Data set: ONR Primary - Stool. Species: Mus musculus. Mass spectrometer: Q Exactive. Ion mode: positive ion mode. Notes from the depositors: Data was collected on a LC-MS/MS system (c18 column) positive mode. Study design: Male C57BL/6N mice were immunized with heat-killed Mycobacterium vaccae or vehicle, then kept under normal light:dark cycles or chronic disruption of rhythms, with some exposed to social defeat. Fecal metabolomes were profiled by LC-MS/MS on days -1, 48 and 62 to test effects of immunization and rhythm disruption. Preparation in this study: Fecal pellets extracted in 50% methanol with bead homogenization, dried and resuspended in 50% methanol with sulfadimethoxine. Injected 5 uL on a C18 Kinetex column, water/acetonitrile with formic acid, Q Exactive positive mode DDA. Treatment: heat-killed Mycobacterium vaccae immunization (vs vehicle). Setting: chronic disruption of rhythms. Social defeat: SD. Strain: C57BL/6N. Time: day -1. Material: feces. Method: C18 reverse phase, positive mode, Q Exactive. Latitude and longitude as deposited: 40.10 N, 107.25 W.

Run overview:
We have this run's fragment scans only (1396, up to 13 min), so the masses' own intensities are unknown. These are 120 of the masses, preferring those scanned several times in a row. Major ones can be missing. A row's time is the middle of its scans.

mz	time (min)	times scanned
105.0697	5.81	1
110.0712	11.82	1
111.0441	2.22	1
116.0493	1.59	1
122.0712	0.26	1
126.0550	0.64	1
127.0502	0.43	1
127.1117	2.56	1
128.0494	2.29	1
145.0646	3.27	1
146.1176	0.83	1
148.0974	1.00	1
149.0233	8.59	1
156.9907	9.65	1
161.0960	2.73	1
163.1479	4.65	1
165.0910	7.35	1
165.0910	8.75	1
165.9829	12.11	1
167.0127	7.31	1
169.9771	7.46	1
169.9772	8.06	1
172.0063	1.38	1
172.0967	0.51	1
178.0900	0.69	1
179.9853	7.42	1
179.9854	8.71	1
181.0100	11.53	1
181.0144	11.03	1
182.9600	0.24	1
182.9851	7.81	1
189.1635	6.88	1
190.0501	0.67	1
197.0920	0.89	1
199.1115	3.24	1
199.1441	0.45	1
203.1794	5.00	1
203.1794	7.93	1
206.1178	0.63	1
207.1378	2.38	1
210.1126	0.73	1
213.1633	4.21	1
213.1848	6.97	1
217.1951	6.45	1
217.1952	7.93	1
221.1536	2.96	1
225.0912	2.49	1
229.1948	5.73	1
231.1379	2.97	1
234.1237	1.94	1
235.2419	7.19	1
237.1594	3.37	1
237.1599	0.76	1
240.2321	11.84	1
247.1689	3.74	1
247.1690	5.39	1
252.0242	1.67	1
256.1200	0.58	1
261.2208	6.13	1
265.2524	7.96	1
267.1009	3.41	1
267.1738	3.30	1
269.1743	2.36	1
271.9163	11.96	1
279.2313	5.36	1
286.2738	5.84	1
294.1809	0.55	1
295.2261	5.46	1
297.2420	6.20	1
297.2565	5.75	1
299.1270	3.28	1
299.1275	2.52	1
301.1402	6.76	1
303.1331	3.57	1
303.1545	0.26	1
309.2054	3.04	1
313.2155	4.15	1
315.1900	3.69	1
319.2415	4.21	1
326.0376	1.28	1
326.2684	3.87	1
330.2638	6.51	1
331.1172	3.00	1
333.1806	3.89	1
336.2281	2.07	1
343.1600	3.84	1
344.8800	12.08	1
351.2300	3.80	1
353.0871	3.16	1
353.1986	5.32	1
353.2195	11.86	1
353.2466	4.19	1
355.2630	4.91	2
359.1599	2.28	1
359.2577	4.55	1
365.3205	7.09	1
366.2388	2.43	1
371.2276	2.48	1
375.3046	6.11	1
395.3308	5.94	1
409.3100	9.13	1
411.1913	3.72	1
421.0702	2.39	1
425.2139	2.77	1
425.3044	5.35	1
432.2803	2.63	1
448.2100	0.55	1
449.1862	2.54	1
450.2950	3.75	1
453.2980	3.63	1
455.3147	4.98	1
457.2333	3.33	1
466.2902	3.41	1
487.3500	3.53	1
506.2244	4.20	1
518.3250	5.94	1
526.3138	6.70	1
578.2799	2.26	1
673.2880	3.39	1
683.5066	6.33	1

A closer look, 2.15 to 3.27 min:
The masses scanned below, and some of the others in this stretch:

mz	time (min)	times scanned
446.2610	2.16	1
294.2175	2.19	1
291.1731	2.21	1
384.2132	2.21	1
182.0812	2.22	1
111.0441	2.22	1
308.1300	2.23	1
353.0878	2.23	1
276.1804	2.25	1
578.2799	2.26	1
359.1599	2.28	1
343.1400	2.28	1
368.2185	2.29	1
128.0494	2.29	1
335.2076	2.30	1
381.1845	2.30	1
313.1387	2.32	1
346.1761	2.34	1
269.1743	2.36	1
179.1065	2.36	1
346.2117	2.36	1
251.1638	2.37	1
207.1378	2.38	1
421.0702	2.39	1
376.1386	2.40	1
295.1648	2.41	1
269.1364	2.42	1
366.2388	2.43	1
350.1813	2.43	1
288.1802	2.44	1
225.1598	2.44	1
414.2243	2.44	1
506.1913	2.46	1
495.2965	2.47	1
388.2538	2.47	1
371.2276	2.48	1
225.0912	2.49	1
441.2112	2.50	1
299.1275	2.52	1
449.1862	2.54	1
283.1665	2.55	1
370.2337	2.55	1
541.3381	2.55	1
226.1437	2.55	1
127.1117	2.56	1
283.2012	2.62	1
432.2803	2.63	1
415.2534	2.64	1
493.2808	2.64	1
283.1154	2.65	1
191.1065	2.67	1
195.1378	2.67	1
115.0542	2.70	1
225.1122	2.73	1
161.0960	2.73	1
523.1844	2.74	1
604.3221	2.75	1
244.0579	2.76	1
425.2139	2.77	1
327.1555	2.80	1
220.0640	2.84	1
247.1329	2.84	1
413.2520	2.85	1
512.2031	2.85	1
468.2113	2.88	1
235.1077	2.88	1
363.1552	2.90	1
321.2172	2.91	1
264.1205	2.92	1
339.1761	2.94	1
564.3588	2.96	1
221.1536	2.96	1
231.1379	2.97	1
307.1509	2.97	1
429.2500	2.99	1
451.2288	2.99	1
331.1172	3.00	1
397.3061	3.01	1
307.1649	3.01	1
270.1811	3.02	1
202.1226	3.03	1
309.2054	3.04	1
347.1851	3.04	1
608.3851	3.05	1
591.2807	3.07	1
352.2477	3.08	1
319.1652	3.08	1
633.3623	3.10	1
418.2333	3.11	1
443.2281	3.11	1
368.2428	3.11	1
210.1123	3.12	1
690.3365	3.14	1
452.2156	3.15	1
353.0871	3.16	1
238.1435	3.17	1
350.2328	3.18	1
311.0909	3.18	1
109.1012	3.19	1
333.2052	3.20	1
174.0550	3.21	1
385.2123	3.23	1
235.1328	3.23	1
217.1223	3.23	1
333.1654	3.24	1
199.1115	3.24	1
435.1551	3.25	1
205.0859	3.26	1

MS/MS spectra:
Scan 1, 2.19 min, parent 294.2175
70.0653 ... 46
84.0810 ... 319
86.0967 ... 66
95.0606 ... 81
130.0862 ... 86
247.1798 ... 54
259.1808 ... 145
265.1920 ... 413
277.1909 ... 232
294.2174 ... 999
Tentative composition C16H28N3O2+.
Peak assignments: 70.0653 C4H8N+; 84.0810 C5H10N+; 86.0967 C5H12N+; 95.0606 C5H7N2+; 130.0862 C6H12NO2+; 247.1798 C15H23N2O+ (CH5NO lost); 259.1808 C16H23N2O+ (H2O + NH3 lost); 265.1920 C15H25N2O2+ (CH3N lost); 277.1909 C16H25N2O2+ (NH3 lost); 294.2174 precursor

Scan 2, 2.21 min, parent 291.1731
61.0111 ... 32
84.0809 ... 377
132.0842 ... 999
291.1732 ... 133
Likely formula C13H26N2O3S ([M+H]+, ion C13H27N2O3S+). Class: Carboxylic acids and derivatives.
Peak assignments: 84.0809 C5H10N+; 132.0842 C6H14NS+; 291.1732 precursor

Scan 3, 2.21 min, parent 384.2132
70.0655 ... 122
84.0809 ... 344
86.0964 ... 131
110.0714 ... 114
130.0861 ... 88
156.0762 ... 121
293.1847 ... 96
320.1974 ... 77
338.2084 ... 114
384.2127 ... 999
Likely formula C18H29N3O6 ([M+H]+, ion C18H30N3O6+).
Peak assignments: 70.0655 C4H8N+; 84.0809 C5H10N+; 86.0964 C5H12N+; 110.0714 C5H8N3+; 130.0861 C6H12NO2+; 156.0762 C6H10N3O2+; 320.1974 C17H26N3O3+ (CH2O2 + H2O lost); 338.2084 C17H28N3O4+ (CH2O2 lost); 384.2127 precursor
Chance of each structure for C18H29N3O6 [M+H]+: 0.18 CCCNC(=O)C1OC1C(=O)NC(C(=O)N1CCCC1C(=O)O)C(C)CC; 0.82 none of these

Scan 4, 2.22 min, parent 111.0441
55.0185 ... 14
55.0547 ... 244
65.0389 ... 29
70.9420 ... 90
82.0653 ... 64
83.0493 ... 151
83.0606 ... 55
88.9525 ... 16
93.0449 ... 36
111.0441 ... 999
Likely formula C6H6O2 ([M+H]+, ion C6H7O2+).
Peak assignments: 55.0185 C3H3O+ (C3H4O lost); 55.0547 C4H7+ (C2O2 lost); 65.0389 C5H5+ (CH2O2 lost); 83.0493 C5H7O+ (CO lost); 111.0441 precursor
Chance of each structure for C6H6O2 [M+H]+: 0.11 Hydroquinone, Oc1ccc(O)cc1; 0.11 Resorcinol, Oc1cccc(O)c1; 0.04 2H-pyran-4-carbaldehyde, O=CC1=CCOC=C1; 0.04 Catechol, Oc1ccccc1O; 0.70 none of these

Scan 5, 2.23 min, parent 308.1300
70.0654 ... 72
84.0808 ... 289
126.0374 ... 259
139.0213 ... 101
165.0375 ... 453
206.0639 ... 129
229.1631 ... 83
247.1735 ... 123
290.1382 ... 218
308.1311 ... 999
By mass alone: 84.0808 C5H10N+, 70.0654 C4H8N+. Possible markers: 84.0808 (lysine or pipecolate immonium), 70.0654 (proline immonium). Candidate ion formulas, none certain: C16H22NO3S+ 0.26.

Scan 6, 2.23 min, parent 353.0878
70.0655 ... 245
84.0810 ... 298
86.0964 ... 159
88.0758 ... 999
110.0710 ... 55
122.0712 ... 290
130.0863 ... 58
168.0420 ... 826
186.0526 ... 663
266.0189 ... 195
Likely metal adduct ion.

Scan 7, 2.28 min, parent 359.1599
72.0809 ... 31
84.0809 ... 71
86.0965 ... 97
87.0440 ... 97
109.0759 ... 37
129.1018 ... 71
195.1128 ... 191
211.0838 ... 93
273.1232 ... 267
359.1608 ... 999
Best formula C19H22N2O5 as [M+H]+; not identified further.
Peak assignments: 72.0809 C4H10N+; 84.0809 C5H10N+; 86.0965 C5H12N+; 87.0440 C4H7O2+; 109.0759 C6H9N2+; 129.1018 C6H13N2O+; 195.1128 C10H15N2O2+; 211.0838 C10H13NO4+•; 273.1232 C15H17N2O3+ (C4H6O2 lost); 359.1608 precursor

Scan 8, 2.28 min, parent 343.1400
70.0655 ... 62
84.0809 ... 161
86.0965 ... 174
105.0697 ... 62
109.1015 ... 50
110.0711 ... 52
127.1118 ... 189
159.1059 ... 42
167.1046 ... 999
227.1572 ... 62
By mass alone: 127.1118 C8H15O+, 110.0711 C5H8N3+, 105.0697 C8H9+, 86.0965 C5H12N+, 84.0809 C5H10N+, 70.0655 C4H8N+. Possible markers: 86.0965 (leucine or isoleucine immonium), 84.0809 (lysine or pipecolate immonium).

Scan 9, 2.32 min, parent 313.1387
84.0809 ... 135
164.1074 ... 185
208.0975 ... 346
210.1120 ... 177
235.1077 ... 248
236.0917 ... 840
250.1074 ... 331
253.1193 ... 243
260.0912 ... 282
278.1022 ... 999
The ion is C14H21N2O6+. Class: Carboxylic acids and derivatives.
Peak assignments: 84.0809 C5H10N+; 164.1074 C10H14NO+; 208.0975 C11H14NO3+; 210.1120 C11H16NO3+; 235.1077 C12H15N2O3+ (C2H6O3 lost); 236.0917 C12H14NO4+ (C2H7NO2 lost); 250.1074 C13H16NO4+ (CH5NO2 lost); 253.1193 C12H17N2O4+ (C2H4O2 lost); 260.0912 C14H14NO4+ (2 H2O + NH3 lost); 278.1022 C14H16NO5+ (H2O + NH3 lost)

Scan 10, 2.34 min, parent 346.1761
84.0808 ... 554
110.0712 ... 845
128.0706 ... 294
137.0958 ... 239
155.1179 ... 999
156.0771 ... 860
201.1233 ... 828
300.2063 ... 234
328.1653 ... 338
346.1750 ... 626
Tentative composition C18H24N3O4+.
Peak assignments: 84.0808 C5H10N+; 110.0712 C5H8N3+; 128.0706 C6H10NO2+; 137.0958 C9H13O+; 155.1179 C8H15N2O+; 156.0771 C6H10N3O2+; 201.1233 C9H17N2O3+; 328.1653 C18H22N3O3+ (H2O lost); 346.1750 precursor
Chance of each structure for C18H23N3O4 [M+H]+: 0.16 CC(=O)NC(CCCCNCC(=O)c1c[nH]c2ccccc12)C(=O)O (in silico); 0.84 none of these

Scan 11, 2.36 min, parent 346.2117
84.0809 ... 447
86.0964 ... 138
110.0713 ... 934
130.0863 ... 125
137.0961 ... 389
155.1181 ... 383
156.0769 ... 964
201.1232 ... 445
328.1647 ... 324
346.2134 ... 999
Tentative composition C19H28N3O3+.
Peak assignments: 84.0809 C5H10N+; 86.0964 C5H12N+; 110.0713 C5H8N3+; 130.0863 C6H12NO2+; 137.0961 C9H13O+; 155.1181 C8H15N2O+; 156.0769 C6H10N3O2+; 201.1232 C9H17N2O3+; 346.2134 precursor

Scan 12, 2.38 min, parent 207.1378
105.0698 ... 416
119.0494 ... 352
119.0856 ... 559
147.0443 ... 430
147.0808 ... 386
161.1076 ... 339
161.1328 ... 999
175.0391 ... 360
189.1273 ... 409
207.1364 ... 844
Losses from the precursor: H2O to 189.1273, CH2O2 to 161.1328. By mass alone: 161.1328 C12H17+, 161.1076 C10H13N2+, 119.0856 C9H11+, 105.0698 C8H9+.

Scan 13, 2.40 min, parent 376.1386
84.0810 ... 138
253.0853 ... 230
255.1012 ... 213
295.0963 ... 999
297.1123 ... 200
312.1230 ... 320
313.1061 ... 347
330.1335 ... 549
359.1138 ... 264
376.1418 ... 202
The ion is C19H22NO7+.
Peak assignments: 84.0810 C5H10N+; 253.0853 C16H13O3+; 255.1012 C16H15O3+; 295.0963 C18H15O4+; 297.1123 C18H17O4+ (CH5NO3 lost); 312.1230 C18H18NO4+ (CH2O2 + H2O lost); 313.1061 C18H17O5+ (CH5NO2 lost); 330.1335 C18H20NO5+ (CH2O2 lost); 359.1138 C19H19O7+ (NH3 lost); 376.1418 precursor

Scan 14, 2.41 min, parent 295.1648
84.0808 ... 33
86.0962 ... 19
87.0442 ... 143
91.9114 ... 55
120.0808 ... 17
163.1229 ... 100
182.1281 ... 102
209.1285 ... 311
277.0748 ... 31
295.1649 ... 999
[M+H]+ of C15H22N2O4; probably H-Tyr-Ile-OH, CCC(C)C(NC(=O)C(N)Cc1ccc(O)cc1)C(=O)O or a near isomer. Class: Carboxylic acids and derivatives. This scan alone may not settle the call.
Peak assignments: 84.0808 C5H10N+; 86.0962 C5H12N+; 87.0442 C4H7O2+; 120.0808 C8H10N+; 163.1229 C10H15N2+; 209.1285 C11H17N2O2+ (C4H6O2 lost); 295.1649 precursor
Chance of each structure for C15H22N2O4 [M+H]+: 0.13 H-Tyr-Ile-OH, CCC(C)C(NC(=O)C(N)Cc1ccc(O)cc1)C(=O)O; 0.07 H-Tyr-Leu-OH, CC(C)CC(NC(=O)C(N)Cc1ccc(O)cc1)C(=O)O; 0.80 none of these

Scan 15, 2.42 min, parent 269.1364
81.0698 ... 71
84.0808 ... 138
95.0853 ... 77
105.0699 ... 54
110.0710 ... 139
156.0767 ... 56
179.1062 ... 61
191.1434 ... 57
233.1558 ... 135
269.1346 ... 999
By mass alone: 156.0767 C6H10N3O2+, 110.0710 C5H8N3+, 105.0699 C8H9+, 95.0853 C7H11+, 84.0808 C5H10N+, 81.0698 C6H9+. Possible markers: 110.0710 (histidine immonium), 84.0808 (lysine or pipecolate immonium).

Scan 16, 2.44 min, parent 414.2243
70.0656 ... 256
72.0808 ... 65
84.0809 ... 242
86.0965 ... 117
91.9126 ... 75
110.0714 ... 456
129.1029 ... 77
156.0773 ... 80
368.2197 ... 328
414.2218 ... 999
Losses from the precursor: CH2O2 to 368.2197. By mass alone: 129.1029 C6H13N2O+, 110.0714 C5H8N3+, 86.0965 C5H12N+, 84.0809 C5H10N+, 72.0808 C4H10N+, 70.0656 C4H8N+. Possible markers: 110.0714 (histidine immonium), 86.0965 (leucine or isoleucine immonium), 84.0809 (lysine or pipecolate immonium). Candidate ion formulas, none certain: C19H32N3O7+ 0.35.

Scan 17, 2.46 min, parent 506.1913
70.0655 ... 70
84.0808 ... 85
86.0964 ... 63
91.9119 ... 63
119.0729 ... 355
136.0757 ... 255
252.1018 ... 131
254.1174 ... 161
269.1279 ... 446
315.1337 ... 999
Likely formula C27H27N3O7 ([M+H]+, ion C27H28N3O7+).
Peak assignments: 70.0655 C4H8N+; 84.0808 C5H10N+; 86.0964 C5H12N+; 119.0729 C8H9N+•; 136.0757 C8H10NO+; 252.1018 C16H14NO2+; 254.1174 C16H16NO2+; 269.1279 C16H17N2O2+; 315.1337 C17H19N2O4+

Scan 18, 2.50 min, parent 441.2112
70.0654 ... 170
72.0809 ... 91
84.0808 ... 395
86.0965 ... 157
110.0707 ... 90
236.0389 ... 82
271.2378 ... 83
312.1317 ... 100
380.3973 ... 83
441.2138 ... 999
By mass alone: 110.0707 C5H8N3+, 86.0965 C5H12N+, 84.0808 C5H10N+, 72.0809 C4H10N+, 70.0654 C4H8N+. Possible markers: 110.0707 (histidine immonium), 86.0965 (leucine or isoleucine immonium), 84.0808 (lysine or pipecolate immonium).

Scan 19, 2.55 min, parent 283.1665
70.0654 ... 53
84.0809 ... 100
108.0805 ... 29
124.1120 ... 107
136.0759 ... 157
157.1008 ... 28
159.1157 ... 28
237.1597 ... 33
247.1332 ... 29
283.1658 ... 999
By mass alone: 157.1008 C12H13+, 136.0759 C8H10NO+, 124.1120 C8H14N+, 108.0805 C7H10N+, 84.0809 C5H10N+, 70.0654 C4H8N+. Possible markers: 136.0759 (tyrosine immonium), 84.0809 (lysine or pipecolate immonium), 70.0654 (proline immonium).

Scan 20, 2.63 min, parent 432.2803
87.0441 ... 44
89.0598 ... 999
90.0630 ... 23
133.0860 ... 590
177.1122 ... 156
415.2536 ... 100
[M+NH4]+ of C18H38O10, probably Nonaethylene glycol, OCCOCCOCCOCCOCCOCCOCCOCCOCCO. Class: Organooxygen compounds.
Peak assignments: 87.0441 C4H7O2+; 89.0598 C4H9O2+; 133.0860 C6H13O3+; 177.1122 C8H17O4+; 415.2536 C18H39O10+ (NH3 lost)
Chance of each structure for C18H38O10 [M+NH4]+: 0.88 Nonaethylene glycol, OCCOCCOCCOCCOCCOCCOCCOCCOCCO; 0.12 none of these

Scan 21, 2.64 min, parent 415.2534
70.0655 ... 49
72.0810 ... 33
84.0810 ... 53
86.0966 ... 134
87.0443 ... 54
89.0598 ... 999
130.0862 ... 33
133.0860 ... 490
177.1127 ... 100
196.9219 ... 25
Elutes with scan 20, and together they fit one molecule, C18H38O10, as [M+NH4]+ there and [M+H]+ here. Without that clue: By mass alone: 133.0860 C6H13O3+, 89.0598 C4H9O2+, 87.0443 C4H7O2+, 86.0966 C5H12N+, 84.0810 C5H10N+. Possible markers: 133.0860 (polyethylene glycol unit), 89.0598 (polyethylene glycol unit).

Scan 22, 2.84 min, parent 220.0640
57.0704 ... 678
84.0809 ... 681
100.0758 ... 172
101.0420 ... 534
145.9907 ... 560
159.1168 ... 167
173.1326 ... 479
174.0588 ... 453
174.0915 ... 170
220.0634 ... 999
Likely formula C8H13NO4S ([M+H]+, ion C8H14NO4S+). This scan alone may not settle the call.
Peak assignments: 57.0704 C4H9+; 84.0809 C5H10N+; 100.0758 C5H10NO+; 101.0420 C5H9S+; 145.9907 C4H4NO3S+ (C4H10O lost); 174.0588 C7H12NO2S+ (CH2O2 lost); 220.0634 precursor

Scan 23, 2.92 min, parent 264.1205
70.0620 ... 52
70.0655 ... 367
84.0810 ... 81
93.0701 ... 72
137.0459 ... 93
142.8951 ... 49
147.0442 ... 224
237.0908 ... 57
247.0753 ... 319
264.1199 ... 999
The ion is C12H19NNaO4+. Class: Carboxylic acids and derivatives. This ion alone may not settle the call.
Peak assignments: 70.0655 C4H8N+; 84.0810 C5H10N+; 93.0701 C7H9+; 147.0442 C9H7O2+; 264.1199 precursor

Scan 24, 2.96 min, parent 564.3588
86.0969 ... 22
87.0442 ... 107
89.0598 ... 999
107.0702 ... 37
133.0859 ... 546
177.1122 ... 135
[M+NH4]+ of C24H50O13. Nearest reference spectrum dodecaethylene glycol, OCCOCCOCCOCCOCCOCCOCCOCCOCCOCCOCCOCCO; the fit is partial, so an isomer is as likely.
Peak assignments: 87.0442 C4H7O2+; 89.0598 C4H9O2+; 133.0859 C6H13O3+; 177.1122 C8H17O4+

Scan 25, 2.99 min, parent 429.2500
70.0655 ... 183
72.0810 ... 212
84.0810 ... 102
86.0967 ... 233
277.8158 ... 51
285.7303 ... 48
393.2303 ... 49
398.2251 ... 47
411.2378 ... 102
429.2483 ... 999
Tentative composition C23H33N4O4+. This ion alone may not settle the call.
Peak assignments: 70.0655 C4H8N+; 72.0810 C4H10N+; 84.0810 C5H10N+; 86.0967 C5H12N+; 393.2303 C23H29N4O2+ (2 H2O lost); 411.2378 C23H31N4O3+ (H2O lost); 429.2483 precursor

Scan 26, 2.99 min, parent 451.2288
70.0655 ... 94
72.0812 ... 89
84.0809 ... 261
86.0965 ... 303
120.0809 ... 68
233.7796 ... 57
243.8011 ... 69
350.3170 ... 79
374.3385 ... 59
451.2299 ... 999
By mass alone: 120.0809 C8H10N+, 86.0965 C5H12N+, 84.0809 C5H10N+, 72.0812 C4H10N+, 70.0655 C4H8N+. Possible markers: 120.0809 (phenylalanine immonium), 86.0965 (leucine or isoleucine immonium), 84.0809 (lysine or pipecolate immonium). Candidate ion formulas, none certain: C19H35N2O10+ 0.11.

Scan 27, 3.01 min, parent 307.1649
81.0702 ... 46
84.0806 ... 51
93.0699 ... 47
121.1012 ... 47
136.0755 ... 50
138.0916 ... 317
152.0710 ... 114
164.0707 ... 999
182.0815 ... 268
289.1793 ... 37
Tentative composition C16H23N2O4+.
Peak assignments: 81.0702 C6H9+; 84.0806 C5H10N+; 93.0699 C7H9+; 121.1012 C9H13+; 136.0755 C8H10NO+; 138.0916 C8H12NO+; 152.0710 C8H10NO2+; 164.0707 C9H10NO2+; 182.0815 C9H12NO3+

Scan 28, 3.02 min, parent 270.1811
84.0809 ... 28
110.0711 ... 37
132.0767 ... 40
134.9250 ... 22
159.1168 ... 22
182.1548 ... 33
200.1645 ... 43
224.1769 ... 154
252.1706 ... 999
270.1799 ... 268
Likely formula C13H23N3O3 ([M+H]+, ion C13H24N3O3+).
Peak assignments: 132.0767 C4H10N3O2+; 200.1645 C11H22NO2+ (C2H2N2O lost); 252.1706 C13H22N3O2+ (H2O lost); 270.1799 precursor

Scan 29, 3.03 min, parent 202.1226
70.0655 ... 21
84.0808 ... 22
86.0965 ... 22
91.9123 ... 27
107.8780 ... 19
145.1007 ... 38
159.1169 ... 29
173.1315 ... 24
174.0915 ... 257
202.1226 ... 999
Likely formula C13H15NO ([M+H]+, ion C13H16NO+).
Peak assignments: 70.0655 C4H8N+; 84.0808 C5H10N+; 86.0965 C5H12N+; 145.1007 C11H13+ (C2H3NO lost); 159.1169 C12H15+ (HNCO lost); 174.0915 C11H12NO+ (C2H4 lost); 202.1226 precursor
Chance of each structure for C13H15NO [M+H]+: 0.07 6-ethoxy-2,4-dimethylquinoline, CCOc1ccc2nc(C)cc(C)c2c1; 0.04 3-ethoxy-1,8-dimethylisoquinoline, CCOc1cc2cccc(C)c2c(C)n1; 0.89 none of these

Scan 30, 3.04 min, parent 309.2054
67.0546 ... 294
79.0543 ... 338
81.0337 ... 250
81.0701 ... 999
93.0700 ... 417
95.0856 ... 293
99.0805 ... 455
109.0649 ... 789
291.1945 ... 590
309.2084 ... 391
The ion is C18H29O4+.
Peak assignments: 67.0546 C5H7+; 79.0543 C6H7+; 81.0337 C5H5O+; 81.0701 C6H9+; 93.0700 C7H9+; 95.0856 C7H11+; 99.0805 C6H11O+; 109.0649 C7H9O+; 291.1945 C18H27O3+ (H2O lost); 309.2084 precursor

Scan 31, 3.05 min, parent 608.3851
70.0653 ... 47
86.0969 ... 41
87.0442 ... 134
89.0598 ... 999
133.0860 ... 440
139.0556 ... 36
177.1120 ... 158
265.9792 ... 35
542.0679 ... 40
C26H54O14, seen as [M+NH4]+; assigned to HO-PEG13-OH, OCCOCCOCCOCCOCCOCCOCCOCCOCCOCCOCCOCCOCCO.
Peak assignments: 87.0442 C4H7O2+; 89.0598 C4H9O2+; 133.0860 C6H13O3+; 177.1120 C8H17O4+
Chance of each structure for C26H54O14 [M+NH4]+: 0.96 HO-PEG13-OH, OCCOCCOCCOCCOCCOCCOCCOCCOCCOCCOCCOCCOCCO; 0.04 none of these

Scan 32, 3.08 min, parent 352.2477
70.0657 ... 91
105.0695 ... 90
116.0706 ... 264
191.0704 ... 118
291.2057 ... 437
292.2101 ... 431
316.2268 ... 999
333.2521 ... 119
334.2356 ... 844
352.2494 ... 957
Likely formula C20H33NO4 ([M+H]+, ion C20H34NO4+).

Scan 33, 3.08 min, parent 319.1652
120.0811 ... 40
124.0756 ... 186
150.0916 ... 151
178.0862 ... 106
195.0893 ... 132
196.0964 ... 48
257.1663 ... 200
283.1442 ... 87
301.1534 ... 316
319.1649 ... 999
The ion is C17H23N2O4+.
Peak assignments: 120.0811 C8H10N+; 124.0756 C7H10NO+; 150.0916 C9H12NO+; 178.0862 C10H12NO2+; 195.0893 C10H13NO3+•; 196.0964 C10H14NO3+; 283.1442 C17H19N2O2+ (2 H2O lost); 319.1649 precursor

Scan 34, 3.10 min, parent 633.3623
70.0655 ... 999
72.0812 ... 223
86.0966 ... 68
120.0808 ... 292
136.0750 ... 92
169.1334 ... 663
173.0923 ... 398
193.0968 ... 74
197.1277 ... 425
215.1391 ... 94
Likely formula C31H48N6O8 ([M+H]+, ion C31H49N6O8+). Class: Polypeptides.
Peak assignments: 70.0655 C4H8N+; 72.0812 C4H10N+; 86.0966 C5H12N+; 120.0808 C8H10N+; 136.0750 C8H10NO+; 169.1334 C9H17N2O+; 173.0923 C7H13N2O3+; 193.0968 C10H13N2O2+; 197.1277 C10H17N2O2+; 215.1391 C10H19N2O3+
Chance of each structure for C31H48N6O8 [M+H]+: 0.22 CC(C)C(NC(=O)C(NC(=O)C(NC(=O)C1CCCN1C(=O)C(Cc1ccc(O)cc1)NC(=O)CN)C(C)C)C(C)C)C(=O)O (in silico); 0.78 none of these

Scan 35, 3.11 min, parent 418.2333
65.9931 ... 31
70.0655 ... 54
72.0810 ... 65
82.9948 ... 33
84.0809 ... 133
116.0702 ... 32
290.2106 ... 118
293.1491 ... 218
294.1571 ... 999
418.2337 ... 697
Candidate ion formulas, none certain: C22H32N3O5+ 0.59. The first would be C22H31N3O5 as [M+H]+. If C22H32N3O5+: peaks explained: 293.1491 C15H21N2O4+, 290.2106 C18H28NO2+, 84.0809 C5H10N+, 72.0810 C4H10N+, 70.0655 C4H8N+.

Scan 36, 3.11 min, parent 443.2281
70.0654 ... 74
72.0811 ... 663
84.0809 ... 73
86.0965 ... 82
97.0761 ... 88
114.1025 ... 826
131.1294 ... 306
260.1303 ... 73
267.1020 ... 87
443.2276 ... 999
Likely formula C23H30N4O5 ([M+H]+, ion C23H31N4O5+).
Peak assignments: 70.0654 C4H8N+; 72.0811 C4H10N+; 84.0809 C5H10N+; 86.0965 C5H12N+; 97.0761 C5H9N2+; 114.1025 C5H12N3+; 131.1294 C5H15N4+; 267.1020 C17H15O3+; 443.2276 precursor

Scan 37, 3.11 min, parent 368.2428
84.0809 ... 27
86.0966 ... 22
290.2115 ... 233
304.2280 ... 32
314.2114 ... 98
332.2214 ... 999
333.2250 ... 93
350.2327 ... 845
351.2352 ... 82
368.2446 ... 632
Likely formula C20H33NO5 ([M+H]+, ion C20H34NO5+).
Peak assignments: 290.2115 C18H28NO2+ (C2H6O3 lost); 314.2114 C20H28NO2+ (3 H2O lost); 332.2214 C20H30NO3+ (2 H2O lost); 350.2327 C20H32NO4+ (H2O lost); 368.2446 precursor
Chance of each structure for C20H33NO5 [M+H]+: 0.12 CC1C(O)C=CC2CC(C(O)CCCCCCC(O)CC(=O)O)C=CN21 (in silico); 0.88 none of these

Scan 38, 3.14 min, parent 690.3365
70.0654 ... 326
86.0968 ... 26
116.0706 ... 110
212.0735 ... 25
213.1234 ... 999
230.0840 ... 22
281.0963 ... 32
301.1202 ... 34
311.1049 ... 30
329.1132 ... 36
The ion is C30H52N5O11S+.
Peak assignments: 70.0654 C4H8N+; 116.0706 C5H10NO2+; 213.1234 C10H17N2O3+

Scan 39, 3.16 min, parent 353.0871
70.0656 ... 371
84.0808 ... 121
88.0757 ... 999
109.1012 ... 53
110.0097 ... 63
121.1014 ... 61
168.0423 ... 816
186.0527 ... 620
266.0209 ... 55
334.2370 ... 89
Likely metal adduct ion.

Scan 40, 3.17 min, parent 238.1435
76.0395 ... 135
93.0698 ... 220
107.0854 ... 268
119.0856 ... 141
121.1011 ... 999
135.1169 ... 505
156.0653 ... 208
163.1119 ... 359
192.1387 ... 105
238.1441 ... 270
The ion is C13H20NO3+. Class: Carboxylic acids and derivatives.
Peak assignments: 76.0395 C2H6NO2+; 93.0698 C7H9+; 107.0854 C8H11+; 119.0856 C9H11+; 121.1011 C9H13+; 135.1169 C10H15+; 156.0653 C7H10NO3+ (C6H10 lost); 163.1119 C11H15O+ (C2H5NO2 lost); 192.1387 C12H18NO+ (CH2O2 lost); 238.1441 precursor

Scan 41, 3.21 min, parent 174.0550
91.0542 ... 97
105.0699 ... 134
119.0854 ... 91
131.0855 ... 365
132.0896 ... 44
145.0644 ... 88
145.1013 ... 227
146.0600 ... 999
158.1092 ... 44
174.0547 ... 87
Tentative composition C10H8NO2+. This spectrum alone may not be enough to confirm it.
Peak assignments: 91.0542 C7H7+ (C3HNO2 lost); 146.0600 C9H8NO+ (CO lost); 174.0547 precursor
Chance of each structure: 0.13 (2-oxo-2,3-dihydro-1H-indol-3-yl)acetic acid, O=C(O)CC1C(O)=Nc2ccccc21 as [M+H-H2O]+; 0.06 N-Phenylmaleimide, O=C1C=CC(=O)N1c1ccccc1 as [M+H]+; 0.03 2-quinolinecarboxylic acid, O=C(O)c1ccc2ccccc2n1 as [M+H]+; 0.78 none of these

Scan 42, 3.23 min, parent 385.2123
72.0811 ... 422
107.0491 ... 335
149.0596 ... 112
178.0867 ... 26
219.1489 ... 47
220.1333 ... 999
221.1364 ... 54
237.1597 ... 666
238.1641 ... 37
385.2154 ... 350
The ion is C22H29N2O4+.
Peak assignments: 72.0811 C4H10N+; 107.0491 C7H7O+; 149.0596 C9H9O2+; 219.1489 C13H19N2O+; 220.1333 C13H18NO2+; 237.1597 C13H21N2O2+; 385.2154 precursor

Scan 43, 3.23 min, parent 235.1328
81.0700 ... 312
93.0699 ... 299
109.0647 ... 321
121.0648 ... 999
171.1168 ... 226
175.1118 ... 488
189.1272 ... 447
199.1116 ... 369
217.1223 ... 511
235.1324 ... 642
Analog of Rupestonic acid (C=C(C(=O)O)C1CCC(C)C2CC(=O)C(C)=C2C1); mass difference -14.0157, -CH2. Formula C14H18O3, [M+H]+. Probably one CH2 fewer (demethylated form or lower homolog); the site is not known. The link is tentative.
Peak assignments: 81.0700 C6H9+; 93.0699 C7H9+; 109.0647 C7H9O+; 121.0648 C8H9O+; 171.1168 C13H15+ (CH2O2 + H2O lost); 175.1118 C12H15O+ (C2H4O2 lost); 189.1272 C13H17O+ (CH2O2 lost); 199.1116 C14H15O+ (2 H2O lost); 217.1223 C14H17O2+ (H2O lost); 235.1324 precursor

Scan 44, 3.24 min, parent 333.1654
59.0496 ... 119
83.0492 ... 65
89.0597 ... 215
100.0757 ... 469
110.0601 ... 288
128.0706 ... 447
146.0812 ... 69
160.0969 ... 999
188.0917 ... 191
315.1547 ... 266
Likely formula C14H24N2O7 ([M+H]+, ion C14H25N2O7+). Class: Carboxylic acids and derivatives.
Peak assignments: 59.0496 C3H7O+; 83.0492 C5H7O+; 89.0597 C4H9O2+; 100.0757 C5H10NO+; 110.0601 C6H8NO+; 128.0706 C6H10NO2+; 146.0812 C6H12NO3+; 160.0969 C7H14NO3+; 188.0917 C8H14NO4+; 315.1547 C14H23N2O6+ (H2O lost)

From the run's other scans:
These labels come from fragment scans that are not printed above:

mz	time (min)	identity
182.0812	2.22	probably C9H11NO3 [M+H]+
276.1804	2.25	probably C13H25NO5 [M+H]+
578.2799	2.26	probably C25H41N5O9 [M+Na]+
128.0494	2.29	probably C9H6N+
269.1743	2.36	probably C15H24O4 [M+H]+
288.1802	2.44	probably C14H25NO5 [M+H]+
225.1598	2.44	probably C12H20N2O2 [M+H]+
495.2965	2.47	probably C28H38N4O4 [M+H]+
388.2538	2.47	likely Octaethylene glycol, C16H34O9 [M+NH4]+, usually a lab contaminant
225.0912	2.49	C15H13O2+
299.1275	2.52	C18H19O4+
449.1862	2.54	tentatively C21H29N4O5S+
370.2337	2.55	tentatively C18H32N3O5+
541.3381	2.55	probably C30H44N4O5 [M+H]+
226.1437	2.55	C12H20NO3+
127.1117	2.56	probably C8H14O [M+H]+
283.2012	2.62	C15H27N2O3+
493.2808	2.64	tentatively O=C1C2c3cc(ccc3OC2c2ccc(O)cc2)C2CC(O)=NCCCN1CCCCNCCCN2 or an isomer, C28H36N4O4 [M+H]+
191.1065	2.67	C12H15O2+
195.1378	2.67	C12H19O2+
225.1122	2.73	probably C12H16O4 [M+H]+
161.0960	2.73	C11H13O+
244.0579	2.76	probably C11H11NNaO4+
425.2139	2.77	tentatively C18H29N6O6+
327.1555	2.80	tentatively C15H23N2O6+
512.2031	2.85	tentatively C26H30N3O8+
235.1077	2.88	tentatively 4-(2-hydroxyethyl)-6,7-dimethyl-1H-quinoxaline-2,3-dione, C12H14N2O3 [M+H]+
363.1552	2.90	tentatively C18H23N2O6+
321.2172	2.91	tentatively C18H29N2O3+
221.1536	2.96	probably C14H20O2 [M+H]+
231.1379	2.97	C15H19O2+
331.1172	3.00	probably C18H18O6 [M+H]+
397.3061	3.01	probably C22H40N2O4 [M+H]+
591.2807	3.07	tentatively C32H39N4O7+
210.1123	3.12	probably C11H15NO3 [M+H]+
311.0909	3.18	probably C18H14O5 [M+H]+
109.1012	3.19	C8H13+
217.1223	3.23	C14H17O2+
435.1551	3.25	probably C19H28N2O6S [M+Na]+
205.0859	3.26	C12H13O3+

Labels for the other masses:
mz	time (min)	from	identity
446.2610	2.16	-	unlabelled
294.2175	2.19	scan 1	tentatively C16H28N3O2+
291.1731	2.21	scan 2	probably C13H26N2O3S [M+H]+
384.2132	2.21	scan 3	probably C18H29N3O6 [M+H]+
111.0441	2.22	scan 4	probably C6H6O2 [M+H]+
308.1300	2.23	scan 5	unlabelled
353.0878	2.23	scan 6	probably a metal adduct ion
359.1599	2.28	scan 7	probably C19H22N2O5 [M+H]+
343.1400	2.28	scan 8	unlabelled
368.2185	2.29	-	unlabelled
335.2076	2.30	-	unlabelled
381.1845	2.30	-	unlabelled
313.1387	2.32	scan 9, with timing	C14H21N2O6+, though it may just be [M+2Na-H]+ of the molecule that gives 269.1743 (C15H24O4)
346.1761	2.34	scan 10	tentatively C18H24N3O4+
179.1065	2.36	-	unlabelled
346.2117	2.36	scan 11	tentatively C19H28N3O3+
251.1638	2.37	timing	probably [M+H-H2O]+ of the molecule that gives 269.1743 (C15H24O4)
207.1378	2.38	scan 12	unlabelled
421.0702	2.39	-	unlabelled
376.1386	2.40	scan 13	C19H22NO7+
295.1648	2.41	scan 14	likely H-Tyr-Ile-OH or an isomer, C15H22N2O4 [M+H]+
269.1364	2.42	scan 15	unlabelled
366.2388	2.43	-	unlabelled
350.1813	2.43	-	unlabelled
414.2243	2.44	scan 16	unlabelled
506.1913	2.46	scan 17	probably C27H27N3O7 [M+H]+
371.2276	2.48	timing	probably [M+H]+ of the molecule that gives 388.2538 (likely Octaethylene glycol), usually a lab contaminant
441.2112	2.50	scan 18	unlabelled
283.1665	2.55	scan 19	unlabelled
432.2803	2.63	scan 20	likely Nonaethylene glycol, C18H38O10 [M+NH4]+, usually a lab contaminant
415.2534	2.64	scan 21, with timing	probably [M+H]+ of the molecule that gives 432.2803 (likely Nonaethylene glycol), usually a lab contaminant
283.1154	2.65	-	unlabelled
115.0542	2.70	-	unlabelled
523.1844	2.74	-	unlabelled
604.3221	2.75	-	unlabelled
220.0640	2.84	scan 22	probably C8H13NO4S [M+H]+
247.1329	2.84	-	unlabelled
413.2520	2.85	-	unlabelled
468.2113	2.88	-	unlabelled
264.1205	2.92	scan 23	probably C12H19NNaO4+
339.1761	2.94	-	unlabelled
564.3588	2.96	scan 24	tentatively dodecaethylene glycol or an isomer, C24H50O13 [M+NH4]+, usually a lab contaminant
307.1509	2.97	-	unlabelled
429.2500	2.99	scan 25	tentatively C23H33N4O4+
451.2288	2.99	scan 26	unlabelled
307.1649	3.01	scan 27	tentatively C16H23N2O4+
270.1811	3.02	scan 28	probably C13H23N3O3 [M+H]+
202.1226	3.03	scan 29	probably C13H15NO [M+H]+
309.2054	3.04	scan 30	C18H29O4+
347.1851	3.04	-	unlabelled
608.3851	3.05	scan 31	HO-PEG13-OH, C26H54O14 [M+NH4]+, usually a lab contaminant
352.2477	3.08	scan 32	probably C20H33NO4 [M+H]+
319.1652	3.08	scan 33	C17H23N2O4+
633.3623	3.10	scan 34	probably C31H48N6O8 [M+H]+
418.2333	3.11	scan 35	unlabelled
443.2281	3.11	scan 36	probably C23H30N4O5 [M+H]+
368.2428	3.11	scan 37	probably C20H33NO5 [M+H]+
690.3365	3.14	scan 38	C30H52N5O11S+
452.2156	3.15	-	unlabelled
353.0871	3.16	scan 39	probably a metal adduct ion
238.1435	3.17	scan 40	C13H20NO3+
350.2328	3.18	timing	probably [M+H-H2O]+ of the molecule that gives 368.2428 (C20H33NO5)
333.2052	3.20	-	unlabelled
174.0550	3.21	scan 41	tentatively C10H8NO2+
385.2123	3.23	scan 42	C22H29N2O4+
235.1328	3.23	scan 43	probably C14H18O3 [M+H]+
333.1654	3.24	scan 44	probably C14H24N2O7 [M+H]+
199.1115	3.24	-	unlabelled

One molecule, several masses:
- At 2.36 min, 2 masses probably come from one molecule, C15H24O4: 269.1743 [M+H]+ and 251.1638 [M+H-H2O]+.
- At 2.47 min, 2 masses probably come from one molecule, likely Octaethylene glycol (C16H34O9), usually a lab contaminant: 388.2538 [M+NH4]+ and 371.2276 [M+H]+.
- At 2.63 min, 2 masses probably come from one molecule, likely Nonaethylene glycol (C18H38O10), usually a lab contaminant: 432.2803 [M+NH4]+ and 415.2534 [M+H]+.
- At 3.11 min, 2 masses probably come from one molecule, C20H33NO5: 368.2428 [M+H]+ and 350.2328 [M+H-H2O]+.